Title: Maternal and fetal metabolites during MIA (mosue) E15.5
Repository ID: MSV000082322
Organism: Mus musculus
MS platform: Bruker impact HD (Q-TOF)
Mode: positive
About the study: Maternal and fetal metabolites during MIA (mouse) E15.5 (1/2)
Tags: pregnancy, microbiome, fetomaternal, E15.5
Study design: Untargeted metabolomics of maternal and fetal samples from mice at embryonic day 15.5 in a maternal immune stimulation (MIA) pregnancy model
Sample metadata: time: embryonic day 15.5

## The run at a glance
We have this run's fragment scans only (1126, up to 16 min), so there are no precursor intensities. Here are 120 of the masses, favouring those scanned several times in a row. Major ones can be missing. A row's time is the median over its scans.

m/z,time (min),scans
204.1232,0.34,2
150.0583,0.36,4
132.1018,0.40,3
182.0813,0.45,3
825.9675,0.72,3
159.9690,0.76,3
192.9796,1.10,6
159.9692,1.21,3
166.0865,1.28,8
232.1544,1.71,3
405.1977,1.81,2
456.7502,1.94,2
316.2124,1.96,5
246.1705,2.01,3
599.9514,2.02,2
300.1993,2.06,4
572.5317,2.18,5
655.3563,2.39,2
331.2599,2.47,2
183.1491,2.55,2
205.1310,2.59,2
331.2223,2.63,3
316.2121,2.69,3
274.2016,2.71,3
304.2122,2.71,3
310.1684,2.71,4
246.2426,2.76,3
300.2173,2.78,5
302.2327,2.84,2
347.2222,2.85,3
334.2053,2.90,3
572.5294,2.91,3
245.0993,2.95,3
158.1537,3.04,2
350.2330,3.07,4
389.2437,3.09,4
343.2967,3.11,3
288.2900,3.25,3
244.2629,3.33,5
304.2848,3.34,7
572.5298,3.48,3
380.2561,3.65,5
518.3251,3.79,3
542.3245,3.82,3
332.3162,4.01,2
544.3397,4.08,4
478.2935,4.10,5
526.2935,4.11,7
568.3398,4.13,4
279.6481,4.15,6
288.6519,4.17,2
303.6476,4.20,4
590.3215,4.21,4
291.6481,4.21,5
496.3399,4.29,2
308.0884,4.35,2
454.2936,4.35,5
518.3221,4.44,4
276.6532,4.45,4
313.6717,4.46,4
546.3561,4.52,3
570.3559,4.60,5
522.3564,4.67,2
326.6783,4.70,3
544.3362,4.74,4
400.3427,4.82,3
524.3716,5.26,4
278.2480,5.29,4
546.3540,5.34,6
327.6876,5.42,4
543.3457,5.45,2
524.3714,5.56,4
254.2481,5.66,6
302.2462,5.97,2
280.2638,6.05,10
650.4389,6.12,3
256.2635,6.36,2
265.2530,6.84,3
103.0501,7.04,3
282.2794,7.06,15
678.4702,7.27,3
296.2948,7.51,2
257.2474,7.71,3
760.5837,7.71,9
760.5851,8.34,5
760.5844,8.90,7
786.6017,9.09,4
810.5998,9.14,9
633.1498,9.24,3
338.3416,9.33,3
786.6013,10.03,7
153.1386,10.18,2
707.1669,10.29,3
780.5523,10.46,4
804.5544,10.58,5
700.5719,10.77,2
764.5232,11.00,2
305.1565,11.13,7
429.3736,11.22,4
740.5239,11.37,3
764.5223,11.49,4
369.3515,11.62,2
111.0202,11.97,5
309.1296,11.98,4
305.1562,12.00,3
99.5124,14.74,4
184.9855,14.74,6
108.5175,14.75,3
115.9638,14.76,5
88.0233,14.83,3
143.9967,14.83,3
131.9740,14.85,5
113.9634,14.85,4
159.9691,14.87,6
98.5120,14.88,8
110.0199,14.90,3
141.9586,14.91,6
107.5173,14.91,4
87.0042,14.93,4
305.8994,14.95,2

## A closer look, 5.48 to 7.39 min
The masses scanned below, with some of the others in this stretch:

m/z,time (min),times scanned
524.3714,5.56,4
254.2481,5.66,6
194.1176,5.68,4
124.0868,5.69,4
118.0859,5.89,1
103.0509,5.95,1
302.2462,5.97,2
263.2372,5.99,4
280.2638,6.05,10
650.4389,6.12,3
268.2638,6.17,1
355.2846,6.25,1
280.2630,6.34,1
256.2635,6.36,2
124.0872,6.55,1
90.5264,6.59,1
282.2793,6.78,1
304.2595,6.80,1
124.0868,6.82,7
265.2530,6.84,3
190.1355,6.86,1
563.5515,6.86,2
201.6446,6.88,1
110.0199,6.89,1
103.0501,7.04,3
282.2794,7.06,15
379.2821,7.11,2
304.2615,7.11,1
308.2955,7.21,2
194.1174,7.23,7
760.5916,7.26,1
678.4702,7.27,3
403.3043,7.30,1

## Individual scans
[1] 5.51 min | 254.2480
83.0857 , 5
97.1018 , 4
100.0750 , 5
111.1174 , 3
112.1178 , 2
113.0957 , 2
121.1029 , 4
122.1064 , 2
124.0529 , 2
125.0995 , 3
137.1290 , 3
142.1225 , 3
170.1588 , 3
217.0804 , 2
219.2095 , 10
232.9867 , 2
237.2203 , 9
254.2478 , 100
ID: Tentatively the lipid FA 16:1 amide (C16H31NO, [M+H]+).

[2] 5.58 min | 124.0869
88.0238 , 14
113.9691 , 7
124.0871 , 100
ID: Ion formula probably C6H10N3+. A better scan would help confirm this.

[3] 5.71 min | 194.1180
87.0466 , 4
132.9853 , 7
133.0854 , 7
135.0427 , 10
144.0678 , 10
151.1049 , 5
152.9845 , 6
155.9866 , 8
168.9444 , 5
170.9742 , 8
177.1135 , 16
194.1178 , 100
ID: Ion formula probably C11H16NO2+. A better scan would help confirm this.

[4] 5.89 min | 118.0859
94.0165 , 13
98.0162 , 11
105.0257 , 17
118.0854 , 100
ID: Ion formula C5H12NO2+; adduct and structure open.

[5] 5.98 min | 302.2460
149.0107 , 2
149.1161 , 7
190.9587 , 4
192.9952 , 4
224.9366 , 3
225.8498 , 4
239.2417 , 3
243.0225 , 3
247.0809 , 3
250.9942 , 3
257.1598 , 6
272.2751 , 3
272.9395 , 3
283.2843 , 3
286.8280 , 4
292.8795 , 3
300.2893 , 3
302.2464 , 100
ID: Ion formula C18H33NNaO+; adduct and structure open. This ion alone may not settle the call.

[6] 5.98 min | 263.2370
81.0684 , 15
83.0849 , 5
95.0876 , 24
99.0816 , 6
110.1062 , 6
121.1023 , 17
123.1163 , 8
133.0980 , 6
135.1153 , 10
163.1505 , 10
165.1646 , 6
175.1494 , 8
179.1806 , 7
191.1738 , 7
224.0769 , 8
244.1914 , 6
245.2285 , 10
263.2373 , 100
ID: Ion formula C18H31O+; adduct and structure open.

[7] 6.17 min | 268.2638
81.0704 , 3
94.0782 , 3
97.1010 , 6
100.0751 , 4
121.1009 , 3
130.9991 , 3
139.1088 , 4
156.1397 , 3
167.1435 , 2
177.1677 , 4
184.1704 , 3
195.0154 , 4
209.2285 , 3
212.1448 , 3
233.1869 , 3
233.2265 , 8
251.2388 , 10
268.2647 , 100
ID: Losses from the precursor: H2O + NH3 to 233.2265. Fragments with one fitting formula: 97.1010 C7H13+, 81.0704 C6H9+. No formula scored well. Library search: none.

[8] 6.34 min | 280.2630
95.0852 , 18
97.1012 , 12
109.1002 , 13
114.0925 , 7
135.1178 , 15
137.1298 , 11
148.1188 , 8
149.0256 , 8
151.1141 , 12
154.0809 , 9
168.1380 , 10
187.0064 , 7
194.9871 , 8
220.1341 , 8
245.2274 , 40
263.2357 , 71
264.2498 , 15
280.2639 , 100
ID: Tentatively the lipid FA 18:2 amide (C18H33NO, [M+H]+).

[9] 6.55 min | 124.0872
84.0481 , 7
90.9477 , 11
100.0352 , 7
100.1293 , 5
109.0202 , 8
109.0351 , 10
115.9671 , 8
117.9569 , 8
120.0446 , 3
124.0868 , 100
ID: Ion formula probably C6H10N3+. A better scan would help confirm this.

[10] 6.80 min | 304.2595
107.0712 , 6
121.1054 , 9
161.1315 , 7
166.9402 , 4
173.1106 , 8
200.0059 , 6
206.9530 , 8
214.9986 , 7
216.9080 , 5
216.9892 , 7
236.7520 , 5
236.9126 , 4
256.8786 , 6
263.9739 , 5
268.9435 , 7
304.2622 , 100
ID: Ion formula C18H35NNaO+; adduct and structure open. This ion alone may not settle the call.

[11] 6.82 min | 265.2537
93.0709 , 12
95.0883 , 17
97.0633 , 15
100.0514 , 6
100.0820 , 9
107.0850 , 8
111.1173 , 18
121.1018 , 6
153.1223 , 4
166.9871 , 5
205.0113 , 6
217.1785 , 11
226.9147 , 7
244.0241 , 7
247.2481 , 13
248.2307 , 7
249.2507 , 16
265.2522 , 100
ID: Ion formula C18H33O+; adduct and structure open. A better scan would help confirm this.

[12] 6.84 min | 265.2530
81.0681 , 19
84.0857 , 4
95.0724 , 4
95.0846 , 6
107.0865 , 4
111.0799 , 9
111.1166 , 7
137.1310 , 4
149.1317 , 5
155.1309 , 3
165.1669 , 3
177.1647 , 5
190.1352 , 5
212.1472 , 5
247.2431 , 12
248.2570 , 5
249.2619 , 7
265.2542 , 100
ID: Fragments with one fitting formula: 149.1317 C11H17+, 111.1166 C8H15+, 95.0846 C7H11+. No formula scored well. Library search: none.

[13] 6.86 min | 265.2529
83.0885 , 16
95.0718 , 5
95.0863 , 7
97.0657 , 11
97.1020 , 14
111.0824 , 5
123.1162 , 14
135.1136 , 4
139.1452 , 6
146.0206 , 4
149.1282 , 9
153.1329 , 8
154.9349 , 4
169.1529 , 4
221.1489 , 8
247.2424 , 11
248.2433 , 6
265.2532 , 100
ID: Ion formula C18H33O+; adduct and structure open.

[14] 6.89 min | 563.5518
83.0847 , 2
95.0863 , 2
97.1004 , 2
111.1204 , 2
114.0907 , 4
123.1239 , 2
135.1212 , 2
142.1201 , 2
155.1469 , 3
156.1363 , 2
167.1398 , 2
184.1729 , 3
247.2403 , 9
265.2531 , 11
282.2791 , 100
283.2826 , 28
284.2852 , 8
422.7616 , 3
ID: Ion formula C36H71N2O2+; adduct and structure open. A better scan would help confirm this.
Peak assignments:
  247.2403 = C18H31+
  265.2531 = C18H33O+
  282.2791 = C18H36NO+

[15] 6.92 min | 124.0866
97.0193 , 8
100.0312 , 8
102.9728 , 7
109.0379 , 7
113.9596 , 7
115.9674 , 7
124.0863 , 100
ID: Ion C6H10N3+, likely [M+H]+ of C6H9N3; structure open.

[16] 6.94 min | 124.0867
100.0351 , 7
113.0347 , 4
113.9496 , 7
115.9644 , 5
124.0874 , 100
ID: Ion C6H10N3+, likely [M+H]+ of C6H9N3; structure open.

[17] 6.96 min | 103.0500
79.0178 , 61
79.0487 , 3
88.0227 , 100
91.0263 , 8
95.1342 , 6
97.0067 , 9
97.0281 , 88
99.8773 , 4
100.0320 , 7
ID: Ion formula probably C3H7N2O2+. A better scan would help confirm this. Much of the strong signal is not assigned to this ion.

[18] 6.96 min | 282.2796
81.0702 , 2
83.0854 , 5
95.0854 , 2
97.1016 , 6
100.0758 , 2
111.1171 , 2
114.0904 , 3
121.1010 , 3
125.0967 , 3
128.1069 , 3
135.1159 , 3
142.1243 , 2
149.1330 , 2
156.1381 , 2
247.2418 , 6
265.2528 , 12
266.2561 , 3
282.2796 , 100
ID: Tentatively the lipid FA 18:1 amide (C18H35NO, [M+H]+).
Peak assignments:
  81.0702 = C6H9+
  83.0854 = C6H11+
  95.0854 = C7H11+
  97.1016 = C7H13+
  100.0758 = C5H10NO+
  111.1171 = C8H15+
  114.0904 = C6H12NO+
  121.1010 = C9H13+
  125.0967 = C8H13O+
  128.1069 = C7H14NO+
  135.1159 = C10H15+
  156.1381 = C9H18NO+
  247.2418 = C18H31+ (H2O + NH3 lost)
  265.2528 = C18H33O+ (NH3 lost)
  282.2796 = precursor

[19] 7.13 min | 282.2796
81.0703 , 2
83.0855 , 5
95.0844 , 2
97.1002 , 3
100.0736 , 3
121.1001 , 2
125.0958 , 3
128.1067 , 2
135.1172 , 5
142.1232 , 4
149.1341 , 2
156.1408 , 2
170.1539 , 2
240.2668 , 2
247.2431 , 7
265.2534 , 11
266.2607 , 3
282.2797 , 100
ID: Ion C18H36NO+, likely [M+H]+ of C18H35NO; structure open.
Peak assignments:
  81.0703 = C6H9+
  83.0855 = C6H11+
  95.0844 = C7H11+
  97.1002 = C7H13+
  121.1001 = C9H13+
  125.0958 = C8H13O+
  128.1067 = C7H14NO+
  135.1172 = C10H15+
  170.1539 = C10H20NO+
  240.2668 = C16H34N+ (C2H2O lost)
  282.2797 = precursor

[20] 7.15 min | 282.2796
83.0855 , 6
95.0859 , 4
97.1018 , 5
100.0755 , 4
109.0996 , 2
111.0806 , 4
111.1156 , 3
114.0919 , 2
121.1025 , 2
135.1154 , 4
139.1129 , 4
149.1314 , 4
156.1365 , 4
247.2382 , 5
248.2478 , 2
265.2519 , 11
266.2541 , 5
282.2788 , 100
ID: Tentatively the lipid FA 18:1 amide (C18H35NO, [M+H]+).
Peak assignments:
  83.0855 = C6H11+
  95.0859 = C7H11+
  97.1018 = C7H13+
  100.0755 = C5H10NO+
  109.0996 = C8H13+
  111.0806 = C7H11O+
  111.1156 = C8H15+
  114.0919 = C6H12NO+
  135.1154 = C10H15+
  149.1314 = C11H17+
  265.2519 = C18H33O+ (NH3 lost)
  282.2788 = precursor

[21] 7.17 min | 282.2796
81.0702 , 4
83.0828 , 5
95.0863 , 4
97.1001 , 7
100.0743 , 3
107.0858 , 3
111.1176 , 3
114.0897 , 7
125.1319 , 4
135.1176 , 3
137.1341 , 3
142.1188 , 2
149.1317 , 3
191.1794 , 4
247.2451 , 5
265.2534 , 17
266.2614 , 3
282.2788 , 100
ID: Ion formula C18H36NO+; adduct and structure open. A better scan would help confirm this.

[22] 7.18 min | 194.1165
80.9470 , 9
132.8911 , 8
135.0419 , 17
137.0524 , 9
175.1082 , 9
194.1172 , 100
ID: Ion formula C11H16NO2+; adduct and structure open. A better scan would help confirm this.

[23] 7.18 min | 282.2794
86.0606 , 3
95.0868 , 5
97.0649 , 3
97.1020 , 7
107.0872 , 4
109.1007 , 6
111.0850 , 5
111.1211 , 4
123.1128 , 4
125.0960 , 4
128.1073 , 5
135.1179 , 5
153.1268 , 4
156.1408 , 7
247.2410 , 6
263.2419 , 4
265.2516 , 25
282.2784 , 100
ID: Probably FA 18:1 amide, C18H35NO, as [M+H]+.
Peak assignments:
  86.0606 = C4H8NO+
  97.0649 = C6H9O+
  109.1007 = C8H13+
  125.0960 = C8H13O+
  128.1073 = C7H14NO+
  153.1268 = C10H17O+
  247.2410 = C18H31+ (H2O + NH3 lost)
  265.2516 = C18H33O+ (NH3 lost)
  282.2784 = precursor

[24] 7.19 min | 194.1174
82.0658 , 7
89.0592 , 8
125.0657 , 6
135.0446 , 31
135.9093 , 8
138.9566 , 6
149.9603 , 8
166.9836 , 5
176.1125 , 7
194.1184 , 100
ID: Losses from the precursor: C3H9N to 135.0446. Fragments with one fitting formula: 89.0592 C4H9O2+, 82.0658 C5H8N+. Commonly read as 89.0592 (polyethylene glycol unit), though other structures fit. Tentative formulas, best first: C11H16NO2+ 0.36. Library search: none.

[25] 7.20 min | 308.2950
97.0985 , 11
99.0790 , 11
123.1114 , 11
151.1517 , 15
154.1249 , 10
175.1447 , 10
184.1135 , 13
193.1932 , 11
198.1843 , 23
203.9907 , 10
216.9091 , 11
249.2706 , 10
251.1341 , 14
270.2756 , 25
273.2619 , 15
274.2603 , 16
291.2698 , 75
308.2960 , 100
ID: Ion formula probably C20H38NO+.

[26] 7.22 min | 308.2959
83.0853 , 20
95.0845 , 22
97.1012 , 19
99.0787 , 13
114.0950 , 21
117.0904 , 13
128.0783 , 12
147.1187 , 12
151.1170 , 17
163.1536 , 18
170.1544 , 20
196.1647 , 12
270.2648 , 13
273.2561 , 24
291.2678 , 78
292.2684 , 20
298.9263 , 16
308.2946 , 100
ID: Ion formula probably C20H38NO+. A better scan would help confirm this.

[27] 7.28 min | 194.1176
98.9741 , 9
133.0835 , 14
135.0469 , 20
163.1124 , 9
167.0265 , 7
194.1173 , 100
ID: Ion formula probably C11H16NO2+.

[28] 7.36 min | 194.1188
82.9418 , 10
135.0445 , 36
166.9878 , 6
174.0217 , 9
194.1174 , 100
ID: Ion formula probably C11H16NO2+. A better scan would help confirm this.
Peak assignments:
  135.0445 = C8H7O2+ (C3H9N lost)
  194.1174 = precursor

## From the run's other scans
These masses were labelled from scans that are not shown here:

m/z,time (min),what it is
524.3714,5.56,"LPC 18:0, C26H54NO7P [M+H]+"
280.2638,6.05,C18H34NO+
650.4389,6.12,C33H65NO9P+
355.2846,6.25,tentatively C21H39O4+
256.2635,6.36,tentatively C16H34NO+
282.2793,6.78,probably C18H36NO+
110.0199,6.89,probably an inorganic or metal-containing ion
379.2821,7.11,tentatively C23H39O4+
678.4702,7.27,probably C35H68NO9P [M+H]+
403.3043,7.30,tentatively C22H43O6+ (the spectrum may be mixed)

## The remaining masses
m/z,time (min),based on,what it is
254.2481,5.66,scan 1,"tentatively FA 16:1 amide, C16H31NO [M+H]+, usually a lab contaminant"
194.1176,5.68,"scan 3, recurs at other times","tentatively C11H16NO2+ (perhaps background, or a peak's tail)"
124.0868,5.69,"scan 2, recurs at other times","tentatively C6H10N3+ (perhaps background, or a peak's tail)"
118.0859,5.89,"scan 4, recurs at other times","probably C5H12NO2+ (perhaps background, or a peak's tail)"
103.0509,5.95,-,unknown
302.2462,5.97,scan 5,probably C18H33NNaO+
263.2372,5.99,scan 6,probably C18H31O+
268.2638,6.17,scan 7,unknown
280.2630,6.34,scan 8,"tentatively FA 18:2 amide, C18H33NO [M+H]+"
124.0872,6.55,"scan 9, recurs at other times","tentatively C6H10N3+ (perhaps background, or a peak's tail)"
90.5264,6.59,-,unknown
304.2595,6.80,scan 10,probably C18H35NNaO+
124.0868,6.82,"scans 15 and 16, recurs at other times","probably C6H9N3 [M+H]+ (perhaps background, or a peak's tail)"
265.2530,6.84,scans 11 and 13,probably C18H33O+
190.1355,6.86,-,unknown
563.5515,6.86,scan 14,probably C36H71N2O2+
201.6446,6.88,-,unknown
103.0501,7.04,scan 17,tentatively C3H7N2O2+ (the spectrum may be mixed)
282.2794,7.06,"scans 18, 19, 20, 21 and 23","likely FA 18:1 amide, C18H35NO [M+H]+, usually a lab contaminant"
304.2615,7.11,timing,"probably [M+Na]+ of the molecule that gives 282.2794 (likely FA 18:1 amide), usually a lab contaminant"
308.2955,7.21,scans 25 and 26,tentatively C20H38NO+
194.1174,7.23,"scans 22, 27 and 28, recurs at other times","probably C11H16NO2+ (perhaps background, or a peak's tail)"
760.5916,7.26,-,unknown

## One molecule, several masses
- At 7.06 min, 2 masses probably come from one molecule, likely FA 18:1 amide (C18H35NO), usually a lab contaminant: 282.2794 [M+H]+ and 304.2615 [M+Na]+.